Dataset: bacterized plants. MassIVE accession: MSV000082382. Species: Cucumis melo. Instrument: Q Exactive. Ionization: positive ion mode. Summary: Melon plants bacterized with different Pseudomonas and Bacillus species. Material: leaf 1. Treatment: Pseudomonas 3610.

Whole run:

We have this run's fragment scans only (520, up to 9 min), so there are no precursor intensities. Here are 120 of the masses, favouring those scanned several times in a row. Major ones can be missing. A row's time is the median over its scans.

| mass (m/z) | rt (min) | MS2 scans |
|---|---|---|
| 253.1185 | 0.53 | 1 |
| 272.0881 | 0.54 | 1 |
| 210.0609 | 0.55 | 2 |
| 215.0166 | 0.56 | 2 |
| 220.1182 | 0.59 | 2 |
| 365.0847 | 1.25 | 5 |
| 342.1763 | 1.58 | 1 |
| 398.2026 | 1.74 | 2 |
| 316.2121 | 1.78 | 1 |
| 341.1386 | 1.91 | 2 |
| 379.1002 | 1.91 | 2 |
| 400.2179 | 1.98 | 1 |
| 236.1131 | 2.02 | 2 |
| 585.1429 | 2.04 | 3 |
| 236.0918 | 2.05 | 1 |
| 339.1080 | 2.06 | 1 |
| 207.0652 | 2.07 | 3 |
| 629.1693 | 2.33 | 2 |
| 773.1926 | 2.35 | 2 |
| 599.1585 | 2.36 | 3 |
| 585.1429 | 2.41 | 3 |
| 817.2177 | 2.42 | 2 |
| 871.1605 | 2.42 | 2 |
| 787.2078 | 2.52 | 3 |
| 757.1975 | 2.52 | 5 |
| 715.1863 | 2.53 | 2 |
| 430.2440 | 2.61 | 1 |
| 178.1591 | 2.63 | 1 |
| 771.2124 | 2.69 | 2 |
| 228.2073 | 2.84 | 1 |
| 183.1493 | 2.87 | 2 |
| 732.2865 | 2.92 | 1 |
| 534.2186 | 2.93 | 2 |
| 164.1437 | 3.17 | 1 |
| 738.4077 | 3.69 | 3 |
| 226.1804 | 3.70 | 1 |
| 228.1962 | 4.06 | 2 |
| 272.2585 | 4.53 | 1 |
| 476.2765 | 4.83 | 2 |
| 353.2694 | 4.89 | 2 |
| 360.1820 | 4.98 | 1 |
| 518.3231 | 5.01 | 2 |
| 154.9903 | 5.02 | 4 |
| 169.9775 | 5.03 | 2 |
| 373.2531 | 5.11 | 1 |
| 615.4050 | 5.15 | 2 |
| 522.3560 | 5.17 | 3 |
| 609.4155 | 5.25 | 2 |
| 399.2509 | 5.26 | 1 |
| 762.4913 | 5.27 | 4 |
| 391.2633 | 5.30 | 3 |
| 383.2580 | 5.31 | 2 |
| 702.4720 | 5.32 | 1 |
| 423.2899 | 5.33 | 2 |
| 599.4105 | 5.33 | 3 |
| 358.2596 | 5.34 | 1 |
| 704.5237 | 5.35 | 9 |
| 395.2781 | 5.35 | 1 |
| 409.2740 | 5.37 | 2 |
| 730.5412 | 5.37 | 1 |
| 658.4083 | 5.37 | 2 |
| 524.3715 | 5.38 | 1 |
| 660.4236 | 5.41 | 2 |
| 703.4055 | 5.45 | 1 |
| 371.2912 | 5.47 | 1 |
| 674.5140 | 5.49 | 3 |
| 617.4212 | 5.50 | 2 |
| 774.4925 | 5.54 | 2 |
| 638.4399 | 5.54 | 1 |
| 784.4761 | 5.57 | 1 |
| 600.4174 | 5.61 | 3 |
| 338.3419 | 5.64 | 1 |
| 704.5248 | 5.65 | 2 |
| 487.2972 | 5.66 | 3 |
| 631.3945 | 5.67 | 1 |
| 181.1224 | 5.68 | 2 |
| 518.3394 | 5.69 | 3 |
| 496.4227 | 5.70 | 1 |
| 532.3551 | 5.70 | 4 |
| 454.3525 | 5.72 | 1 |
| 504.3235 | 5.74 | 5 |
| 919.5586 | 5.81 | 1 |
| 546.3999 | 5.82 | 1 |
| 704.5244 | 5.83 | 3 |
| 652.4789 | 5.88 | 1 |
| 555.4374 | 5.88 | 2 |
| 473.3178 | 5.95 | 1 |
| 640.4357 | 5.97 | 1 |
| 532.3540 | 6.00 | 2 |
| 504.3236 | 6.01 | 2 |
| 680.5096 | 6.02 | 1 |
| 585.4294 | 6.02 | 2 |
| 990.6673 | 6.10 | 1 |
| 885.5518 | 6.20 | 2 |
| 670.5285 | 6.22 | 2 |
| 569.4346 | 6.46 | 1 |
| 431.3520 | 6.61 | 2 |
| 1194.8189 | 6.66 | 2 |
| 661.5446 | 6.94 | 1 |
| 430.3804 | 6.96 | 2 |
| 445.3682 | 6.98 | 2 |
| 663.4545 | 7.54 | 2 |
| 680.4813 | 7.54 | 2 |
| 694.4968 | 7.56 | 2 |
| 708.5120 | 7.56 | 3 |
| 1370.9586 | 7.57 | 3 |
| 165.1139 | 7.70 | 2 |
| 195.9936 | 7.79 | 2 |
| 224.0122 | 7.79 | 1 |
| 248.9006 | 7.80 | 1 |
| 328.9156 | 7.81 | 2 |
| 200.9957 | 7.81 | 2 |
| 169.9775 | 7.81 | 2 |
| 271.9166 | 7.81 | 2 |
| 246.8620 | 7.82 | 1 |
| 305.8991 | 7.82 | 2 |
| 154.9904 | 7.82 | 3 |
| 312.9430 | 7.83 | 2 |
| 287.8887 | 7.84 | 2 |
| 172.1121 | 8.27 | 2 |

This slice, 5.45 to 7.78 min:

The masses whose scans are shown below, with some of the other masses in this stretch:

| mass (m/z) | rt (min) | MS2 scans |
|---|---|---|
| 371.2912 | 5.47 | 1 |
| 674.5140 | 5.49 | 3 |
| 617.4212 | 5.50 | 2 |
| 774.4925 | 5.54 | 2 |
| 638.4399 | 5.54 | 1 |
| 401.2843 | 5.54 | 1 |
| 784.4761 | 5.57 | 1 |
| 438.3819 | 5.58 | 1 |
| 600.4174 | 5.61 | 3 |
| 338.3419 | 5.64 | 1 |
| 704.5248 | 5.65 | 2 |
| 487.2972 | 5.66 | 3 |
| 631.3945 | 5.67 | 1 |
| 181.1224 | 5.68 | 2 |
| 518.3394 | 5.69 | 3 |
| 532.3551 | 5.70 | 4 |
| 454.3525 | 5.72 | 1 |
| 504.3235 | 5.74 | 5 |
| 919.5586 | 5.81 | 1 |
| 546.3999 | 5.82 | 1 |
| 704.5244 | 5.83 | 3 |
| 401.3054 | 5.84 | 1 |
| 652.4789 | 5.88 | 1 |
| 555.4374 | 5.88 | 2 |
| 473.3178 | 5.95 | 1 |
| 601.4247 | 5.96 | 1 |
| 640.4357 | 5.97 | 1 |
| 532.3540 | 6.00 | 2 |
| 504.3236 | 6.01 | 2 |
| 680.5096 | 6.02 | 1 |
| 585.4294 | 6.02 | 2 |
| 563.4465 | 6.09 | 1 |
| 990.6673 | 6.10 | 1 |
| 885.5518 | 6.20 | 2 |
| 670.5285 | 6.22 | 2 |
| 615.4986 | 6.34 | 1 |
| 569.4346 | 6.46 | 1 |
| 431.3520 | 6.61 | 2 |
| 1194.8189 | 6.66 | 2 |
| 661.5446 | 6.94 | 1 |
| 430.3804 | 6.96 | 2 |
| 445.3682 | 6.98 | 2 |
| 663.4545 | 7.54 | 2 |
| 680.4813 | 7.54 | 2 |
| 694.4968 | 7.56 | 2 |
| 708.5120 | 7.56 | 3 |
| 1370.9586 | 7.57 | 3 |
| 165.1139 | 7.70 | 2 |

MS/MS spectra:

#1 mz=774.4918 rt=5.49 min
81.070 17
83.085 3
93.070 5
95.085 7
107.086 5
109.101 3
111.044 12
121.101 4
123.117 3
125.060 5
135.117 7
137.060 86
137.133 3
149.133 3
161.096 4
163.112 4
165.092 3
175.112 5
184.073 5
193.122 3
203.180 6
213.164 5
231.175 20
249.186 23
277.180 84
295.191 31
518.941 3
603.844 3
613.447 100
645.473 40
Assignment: By mass alone: 137.060 C8H9O2+, 135.117 C10H15+, 111.044 C6H7O2+, 95.085 C7H11+, 81.070 C6H9+.

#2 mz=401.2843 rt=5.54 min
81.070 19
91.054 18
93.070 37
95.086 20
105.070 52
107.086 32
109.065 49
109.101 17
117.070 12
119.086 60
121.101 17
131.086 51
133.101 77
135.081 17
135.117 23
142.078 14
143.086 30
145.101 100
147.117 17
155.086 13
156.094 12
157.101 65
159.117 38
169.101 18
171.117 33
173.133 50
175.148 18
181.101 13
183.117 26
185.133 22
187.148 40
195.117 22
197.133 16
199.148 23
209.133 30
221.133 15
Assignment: Formula only (level 4): ion C29H37O+; adduct uncertain.
Peak assignments: 221.133 C17H17+ (loss of C12H20O); 209.133 C16H17+ (loss of C13H20O); 199.148 C15H19+; 197.133 C15H17+; 195.117 C15H15+; 187.148 C14H19+; 185.133 C14H17+; 183.117 C14H15+; 181.101 C14H13+; 175.148 C13H19+; 173.133 C13H17+; 171.117 C13H15+; 169.101 C13H13+; 159.117 C12H15+; 157.101 C12H13+; 156.094 C12H12+•; 155.086 C12H11+; 147.117 C11H15+; 145.101 C11H13+; 143.086 C11H11+; 142.078 C11H10+•; 135.117 C10H15+; 135.081 C9H11O+; 133.101 C10H13+; 131.086 C10H11+; 121.101 C9H13+; 119.086 C9H11+; 117.070 C9H9+; 109.101 C8H13+; 109.065 C7H9O+; 107.086 C8H11+; 105.070 C8H9+; 95.086 C7H11+; 93.070 C7H9+; 91.054 C7H7+; 81.070 C6H9+

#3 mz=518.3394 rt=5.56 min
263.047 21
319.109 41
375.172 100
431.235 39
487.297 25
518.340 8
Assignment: Formula candidates: C30H49NO4P+, score 0.43. Neutral losses: CH5N to 487.297.

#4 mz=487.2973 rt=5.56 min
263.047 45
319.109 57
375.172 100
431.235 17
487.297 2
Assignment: Tentatively CC(C)(C)c1cc2c(c(C(C)(C)C)c1)OP(=O)(O)Oc1c(cc(C(C)(C)C)cc1C(C)(C)C)C2 (C29H43O4P, [M+H]+). Class: Organic phosphoric acids and derivatives.
Chance of each structure for C29H43O4P [M+H]+: 54% CC(C)(C)c1cc2c(c(C(C)(C)C)c1)OP(=O)(O)Oc1c(cc(C(C)(C)C)cc1C(C)(C)C)C2; 4% CC(C)(C)c1ccc2c(C(C)(C)C)c1Cc1c(C(C)(C)C)ccc(c1C(C)(C)C)OP(=O)(O)O2; 4% COP1(=O)Oc2c(cc(C(C)(C)C)cc2C(C)(C)C)-c2cc(C(C)(C)C)cc(C(C)(C)C)c2O1; 4% CC(C)(C)c1cc2c(c(C(C)(C)C)c1)Cc1c(cc(C(C)(C)C)cc1C(C)(C)C)OP(=O)(O)O2; 34% something else
Peak assignments: 487.297 C29H44O4P+ precursor; 431.235 C25H36O4P+ (loss of C4H8); 375.172 C21H28O4P+ (loss of C8H16); 319.109 C17H20O4P+ (loss of C12H24); 263.047 C13H12O4P+

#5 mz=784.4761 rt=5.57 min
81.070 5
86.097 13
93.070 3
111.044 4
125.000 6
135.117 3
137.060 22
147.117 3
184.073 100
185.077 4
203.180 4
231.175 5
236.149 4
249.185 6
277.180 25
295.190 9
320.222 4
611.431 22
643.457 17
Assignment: Neutral losses: C2H8NO4P to 643.457. By mass alone: 137.060 C8H9O2+, 86.097 C5H12N+.

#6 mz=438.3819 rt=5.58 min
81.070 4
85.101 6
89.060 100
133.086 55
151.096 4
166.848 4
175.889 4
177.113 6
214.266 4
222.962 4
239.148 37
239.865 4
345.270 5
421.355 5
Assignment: By mass alone: 133.086 C6H13O3+, 89.060 C4H9O2+, 85.101 C6H13+.

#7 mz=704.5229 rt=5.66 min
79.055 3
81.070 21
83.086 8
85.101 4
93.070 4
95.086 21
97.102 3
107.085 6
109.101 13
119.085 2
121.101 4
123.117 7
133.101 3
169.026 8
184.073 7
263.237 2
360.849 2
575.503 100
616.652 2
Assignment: Composition C38H75NO8P+; not identified further.
Peak assignments: 575.503 C37H67O4+; 184.073 C5H15NO4P+; 169.026 C4H10O5P+; 123.117 C9H15+; 109.101 C8H13+; 107.085 C8H11+; 95.086 C7H11+; 85.101 C6H13+; 83.086 C6H11+; 81.070 C6H9+

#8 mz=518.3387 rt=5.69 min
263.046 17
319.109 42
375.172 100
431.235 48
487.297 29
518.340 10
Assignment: Ion C30H49NO4P+; neutral C30H48NO4P, RDBE 8; structure open.
Peak assignments: 518.340 C30H49NO4P+ precursor; 487.297 C29H44O4P+ (loss of CH5N); 431.235 C25H36O4P+ (loss of C5H13N); 375.172 C21H28O4P+ (loss of C9H21N); 319.109 C17H20O4P+ (loss of C13H29N); 263.046 C13H12O4P+

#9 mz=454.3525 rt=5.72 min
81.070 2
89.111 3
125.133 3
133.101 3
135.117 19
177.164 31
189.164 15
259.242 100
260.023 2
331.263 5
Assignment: Composition C26H48NO5+; not identified further.
Peak assignments: 259.242 C19H31+ (loss of C7H17NO5); 189.164 C14H21+; 177.164 C13H21+; 135.117 C10H15+

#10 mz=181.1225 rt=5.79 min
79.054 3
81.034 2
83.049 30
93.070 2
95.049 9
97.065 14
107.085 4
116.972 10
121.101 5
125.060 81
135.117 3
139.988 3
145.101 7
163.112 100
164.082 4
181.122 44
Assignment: Composition C11H17O2+; not identified further.
Peak assignments: 181.122 C11H17O2+ precursor; 163.112 C11H15O+ (loss of H2O); 145.101 C11H13+ (loss of 2 H2O); 125.060 C7H9O2+ (loss of C4H8); 121.101 C9H13+ (loss of C2H4O2); 107.085 C8H11+ (loss of C3H6O2); 97.065 C6H9O+ (loss of C5H8O); 95.049 C6H7O+ (loss of C5H10O); 83.049 C5H7O+ (loss of C6H10O)

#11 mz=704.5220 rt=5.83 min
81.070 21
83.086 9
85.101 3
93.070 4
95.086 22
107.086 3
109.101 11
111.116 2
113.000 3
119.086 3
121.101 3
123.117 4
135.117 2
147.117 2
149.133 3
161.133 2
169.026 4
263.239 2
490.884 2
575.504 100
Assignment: Composition C38H75NO8P+; not identified further.
Peak assignments: 575.504 C37H67O4+; 123.117 C9H15+; 109.101 C8H13+; 95.086 C7H11+; 83.086 C6H11+; 81.070 C6H9+

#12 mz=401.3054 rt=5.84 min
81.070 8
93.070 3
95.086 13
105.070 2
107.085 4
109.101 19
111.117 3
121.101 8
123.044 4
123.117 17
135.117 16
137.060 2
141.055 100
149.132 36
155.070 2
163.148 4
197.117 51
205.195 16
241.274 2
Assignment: Composition C26H41O3+; not identified further.
Peak assignments: 205.195 C15H25+ (loss of C11H16O3); 197.117 C11H17O3+; 149.132 C11H17+; 141.055 C7H9O3+; 135.117 C10H15+; 123.117 C9H15+; 121.101 C9H13+; 109.101 C8H13+; 95.086 C7H11+; 81.070 C6H9+

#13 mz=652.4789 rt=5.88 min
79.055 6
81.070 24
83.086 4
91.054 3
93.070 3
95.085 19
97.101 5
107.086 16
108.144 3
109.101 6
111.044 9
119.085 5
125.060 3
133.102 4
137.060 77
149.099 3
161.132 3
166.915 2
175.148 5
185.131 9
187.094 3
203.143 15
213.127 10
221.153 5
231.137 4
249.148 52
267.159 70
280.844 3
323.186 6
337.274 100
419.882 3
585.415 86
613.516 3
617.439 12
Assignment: Ion C37H66NO8+, likely [M+NH4]+ of C37H62O8; structure open.
Peak assignments: 617.439 C37H61O7+ (loss of H2O + NH3); 585.415 C36H57O6+; 337.274 C21H37O3+; 323.186 C18H27O5+; 267.159 C15H23O4+; 249.148 C15H21O3+; 213.127 C15H17O+; 203.143 C14H19O+; 175.148 C13H19+; 137.060 C8H9O2+; 133.102 C10H13+; 119.085 C9H11+; 111.044 C6H7O2+; 109.101 C8H13+; 107.086 C8H11+; 97.101 C7H13+; 95.085 C7H11+; 81.070 C6H9+; 79.055 C6H7+

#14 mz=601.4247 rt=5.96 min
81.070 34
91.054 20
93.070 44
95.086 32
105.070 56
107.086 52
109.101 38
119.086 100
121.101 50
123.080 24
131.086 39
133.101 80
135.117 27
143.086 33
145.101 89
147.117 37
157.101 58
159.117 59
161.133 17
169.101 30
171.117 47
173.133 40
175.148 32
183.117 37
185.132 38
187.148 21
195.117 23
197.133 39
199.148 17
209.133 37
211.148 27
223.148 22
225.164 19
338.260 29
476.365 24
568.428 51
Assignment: Composition C40H57O4+; not identified further. Class: Prenol lipids.
Peak assignments: 476.365 C33H48O2+•; 338.260 C24H34O+•; 225.164 C17H21+; 223.148 C17H19+; 211.148 C16H19+; 209.133 C16H17+; 199.148 C15H19+; 197.133 C15H17+; 195.117 C15H15+; 187.148 C14H19+; 185.132 C14H17+; 183.117 C14H15+; 175.148 C13H19+; 173.133 C13H17+; 171.117 C13H15+; 169.101 C13H13+; 161.133 C12H17+; 159.117 C12H15+; 157.101 C12H13+; 147.117 C11H15+; 145.101 C11H13+; 143.086 C11H11+; 135.117 C10H15+; 133.101 C10H13+; 131.086 C10H11+; 123.080 C8H11O+; 121.101 C9H13+; 119.086 C9H11+; 109.101 C8H13+; 107.086 C8H11+; 105.070 C8H9+; 95.086 C7H11+; 93.070 C7H9+; 91.054 C7H7+; 81.070 C6H9+

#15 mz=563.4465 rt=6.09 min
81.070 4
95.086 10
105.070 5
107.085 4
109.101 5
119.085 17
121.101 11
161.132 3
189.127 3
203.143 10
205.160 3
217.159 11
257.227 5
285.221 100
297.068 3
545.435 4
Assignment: Formula only (level 4): C38H58O3, [M+H]+.
Peak assignments: 545.435 C38H57O2+ (loss of H2O); 285.221 C20H29O+; 257.227 C19H29+; 217.159 C15H21O+; 203.143 C14H19O+; 121.101 C9H13+; 119.085 C9H11+; 109.101 C8H13+; 105.070 C8H9+; 95.086 C7H11+

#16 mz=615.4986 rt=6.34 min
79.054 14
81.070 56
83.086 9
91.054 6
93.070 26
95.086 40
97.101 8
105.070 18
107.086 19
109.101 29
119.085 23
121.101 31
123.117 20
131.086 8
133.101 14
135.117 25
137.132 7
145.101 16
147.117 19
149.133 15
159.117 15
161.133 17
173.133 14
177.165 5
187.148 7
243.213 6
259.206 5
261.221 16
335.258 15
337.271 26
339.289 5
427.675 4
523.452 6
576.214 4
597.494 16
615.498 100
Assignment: Best ion formula, uncertain: C39H67O5+.
Peak assignments: 615.498 C39H67O5+ precursor; 523.452 C36H59O2+ (loss of C3H8O3); 339.289 C21H39O3+; 335.258 C21H35O3+; 261.221 C18H29O+; 259.206 C18H27O+; 187.148 C14H19+; 173.133 C13H17+; 161.133 C12H17+; 159.117 C12H15+; 149.133 C11H17+; 147.117 C11H15+; 145.101 C11H13+; 137.132 C10H17+; 135.117 C10H15+; 133.101 C10H13+; 131.086 C10H11+; 123.117 C9H15+; 121.101 C9H13+; 119.085 C9H11+; 109.101 C8H13+; 107.086 C8H11+; 105.070 C8H9+; 97.101 C7H13+; 95.086 C7H11+; 93.070 C7H9+; 91.054 C7H7+; 83.086 C6H11+; 81.070 C6H9+; 79.054 C6H7+

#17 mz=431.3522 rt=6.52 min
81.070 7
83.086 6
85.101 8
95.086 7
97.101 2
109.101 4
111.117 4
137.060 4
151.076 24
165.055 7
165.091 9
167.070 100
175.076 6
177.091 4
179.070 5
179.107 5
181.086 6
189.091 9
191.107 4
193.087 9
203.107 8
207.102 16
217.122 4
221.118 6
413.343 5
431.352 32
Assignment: Composition C28H47O3+; not identified further.
Peak assignments: 431.352 C28H47O3+ precursor; 413.343 C28H45O2+ (loss of H2O); 221.118 C13H17O3+; 207.102 C12H15O3+; 203.107 C13H15O2+; 193.087 C11H13O3+; 189.091 C12H13O2+; 181.086 C10H13O3+; 179.107 C11H15O2+; 179.070 C10H11O3+; 177.091 C11H13O2+; 175.076 C11H11O2+; 167.070 C9H11O3+; 165.091 C10H13O2+; 165.055 C9H9O3+; 151.076 C9H11O2+; 137.060 C8H9O2+; 95.086 C7H11+; 85.101 C6H13+; 83.086 C6H11+; 81.070 C6H9+

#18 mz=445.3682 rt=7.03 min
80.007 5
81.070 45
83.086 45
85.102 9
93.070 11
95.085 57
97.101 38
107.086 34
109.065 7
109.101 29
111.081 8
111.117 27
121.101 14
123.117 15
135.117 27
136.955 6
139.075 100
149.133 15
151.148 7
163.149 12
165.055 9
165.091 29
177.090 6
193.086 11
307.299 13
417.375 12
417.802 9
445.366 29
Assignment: Composition C29H49O3+; not identified further.
Peak assignments: 445.366 C29H49O3+ precursor; 307.299 C21H39O+ (loss of C8H10O2); 193.086 C11H13O3+; 177.090 C11H13O2+; 165.091 C10H13O2+; 165.055 C9H9O3+; 163.149 C12H19+; 151.148 C11H19+; 149.133 C11H17+; 139.075 C8H11O2+; 135.117 C10H15+; 123.117 C9H15+; 121.101 C9H13+; 111.117 C8H15+; 111.081 C7H11O+; 109.101 C8H13+; 109.065 C7H9O+; 107.086 C8H11+; 97.101 C7H13+; 95.085 C7H11+; 93.070 C7H9+; 85.102 C6H13+; 83.086 C6H11+; 81.070 C6H9+

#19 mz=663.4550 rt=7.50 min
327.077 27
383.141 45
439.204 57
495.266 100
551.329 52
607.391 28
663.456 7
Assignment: [M+H]+, C42H63O4P, CC(C)(C)c1ccc(OP(=O)(Oc2ccc(C(C)(C)C)cc2C(C)(C)C)Oc2ccc(C(C)(C)C)cc2C(C)(C)C)c(C(C)(C)C)c1, Tris(2,4-di-tert-butylphenyl)phosphate [level 2].
Peak assignments: 663.456 C42H64O4P+ precursor; 607.391 C38H56O4P+ (loss of C4H8); 551.329 C34H48O4P+ (loss of C8H16); 495.266 C30H40O4P+ (loss of C12H24); 439.204 C26H32O4P+; 383.141 C22H24O4P+

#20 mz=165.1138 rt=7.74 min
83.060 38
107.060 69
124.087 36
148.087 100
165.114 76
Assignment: Composition C8H13N4+; not identified further.
Peak assignments: 165.114 C8H13N4+ precursor; 148.087 C8H10N3+ (loss of NH3); 124.087 C6H10N3+ (loss of C2H3N); 107.060 C6H7N2+ (loss of C2H6N2); 83.060 C4H7N2+ (loss of C4H6N2)

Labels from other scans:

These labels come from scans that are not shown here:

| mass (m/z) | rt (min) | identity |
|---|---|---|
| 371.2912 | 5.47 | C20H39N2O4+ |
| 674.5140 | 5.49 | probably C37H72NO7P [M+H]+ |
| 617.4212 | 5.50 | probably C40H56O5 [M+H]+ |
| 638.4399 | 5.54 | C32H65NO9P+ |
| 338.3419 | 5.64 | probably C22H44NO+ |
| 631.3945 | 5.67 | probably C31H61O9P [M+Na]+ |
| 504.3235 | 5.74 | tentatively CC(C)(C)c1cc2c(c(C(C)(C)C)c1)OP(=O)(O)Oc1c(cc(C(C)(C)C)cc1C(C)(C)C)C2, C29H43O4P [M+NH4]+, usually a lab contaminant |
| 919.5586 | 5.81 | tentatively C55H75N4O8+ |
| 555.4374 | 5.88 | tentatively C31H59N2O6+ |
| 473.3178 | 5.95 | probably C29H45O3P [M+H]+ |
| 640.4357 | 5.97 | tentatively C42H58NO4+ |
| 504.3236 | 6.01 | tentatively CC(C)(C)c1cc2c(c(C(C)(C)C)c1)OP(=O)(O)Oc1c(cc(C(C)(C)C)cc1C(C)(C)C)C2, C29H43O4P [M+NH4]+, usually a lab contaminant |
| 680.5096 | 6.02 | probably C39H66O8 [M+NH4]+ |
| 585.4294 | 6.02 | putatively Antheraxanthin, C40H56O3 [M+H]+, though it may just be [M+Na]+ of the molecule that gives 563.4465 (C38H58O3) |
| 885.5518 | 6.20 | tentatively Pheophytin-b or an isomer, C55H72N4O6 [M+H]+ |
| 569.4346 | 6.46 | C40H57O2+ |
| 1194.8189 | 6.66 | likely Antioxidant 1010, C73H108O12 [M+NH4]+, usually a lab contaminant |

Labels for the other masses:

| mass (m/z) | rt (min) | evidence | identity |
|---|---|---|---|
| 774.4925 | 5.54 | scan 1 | unknown |
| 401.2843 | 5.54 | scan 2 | C29H37O+ |
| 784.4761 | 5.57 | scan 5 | unknown |
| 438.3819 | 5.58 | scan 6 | unknown |
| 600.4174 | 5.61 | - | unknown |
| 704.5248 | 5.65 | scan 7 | C38H75NO8P+ |
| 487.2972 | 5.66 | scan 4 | tentatively CC(C)(C)c1cc2c(c(C(C)(C)C)c1)OP(=O)(O)Oc1c(cc(C(C)(C)C)cc1C(C)(C)C)C2, C29H43O4P [M+H]+, usually a lab contaminant |
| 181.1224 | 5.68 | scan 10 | C11H17O2+ |
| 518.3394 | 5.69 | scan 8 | C30H49NO4P+ |
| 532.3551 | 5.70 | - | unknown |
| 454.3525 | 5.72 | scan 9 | C26H48NO5+ |
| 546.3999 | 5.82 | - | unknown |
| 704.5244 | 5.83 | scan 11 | C38H75NO8P+ |
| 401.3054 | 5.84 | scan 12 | C26H41O3+ |
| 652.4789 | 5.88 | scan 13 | probably C37H62O8 [M+NH4]+ |
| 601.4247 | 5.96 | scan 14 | C40H57O4+ |
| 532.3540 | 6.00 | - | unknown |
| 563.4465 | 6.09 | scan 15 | probably C38H58O3 [M+H]+ |
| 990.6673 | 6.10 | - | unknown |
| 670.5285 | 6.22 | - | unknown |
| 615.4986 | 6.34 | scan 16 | tentatively C39H67O5+ |
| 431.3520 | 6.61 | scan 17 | C28H47O3+ |
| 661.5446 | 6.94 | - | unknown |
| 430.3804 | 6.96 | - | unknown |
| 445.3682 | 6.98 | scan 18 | C29H49O3+ |
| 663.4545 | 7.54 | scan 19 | putatively Tris(2,4-di-tert-butylphenyl)phosphate, C42H63O4P [M+H]+, usually a lab contaminant |
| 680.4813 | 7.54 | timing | probably [M+NH4]+ of the molecule that gives 663.4545 (putatively Tris(2,4-di-tert-butylphenyl)phosphate), usually a lab contaminant |
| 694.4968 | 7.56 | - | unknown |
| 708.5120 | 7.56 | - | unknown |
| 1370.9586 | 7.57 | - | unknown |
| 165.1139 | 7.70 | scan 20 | C8H13N4+ |

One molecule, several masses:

- At 7.54 min, 2 masses probably come from one molecule, putatively Tris(2,4-di-tert-butylphenyl)phosphate (C42H63O4P), usually a lab contaminant: 663.4545 [M+H]+ and 680.4813 [M+NH4]+.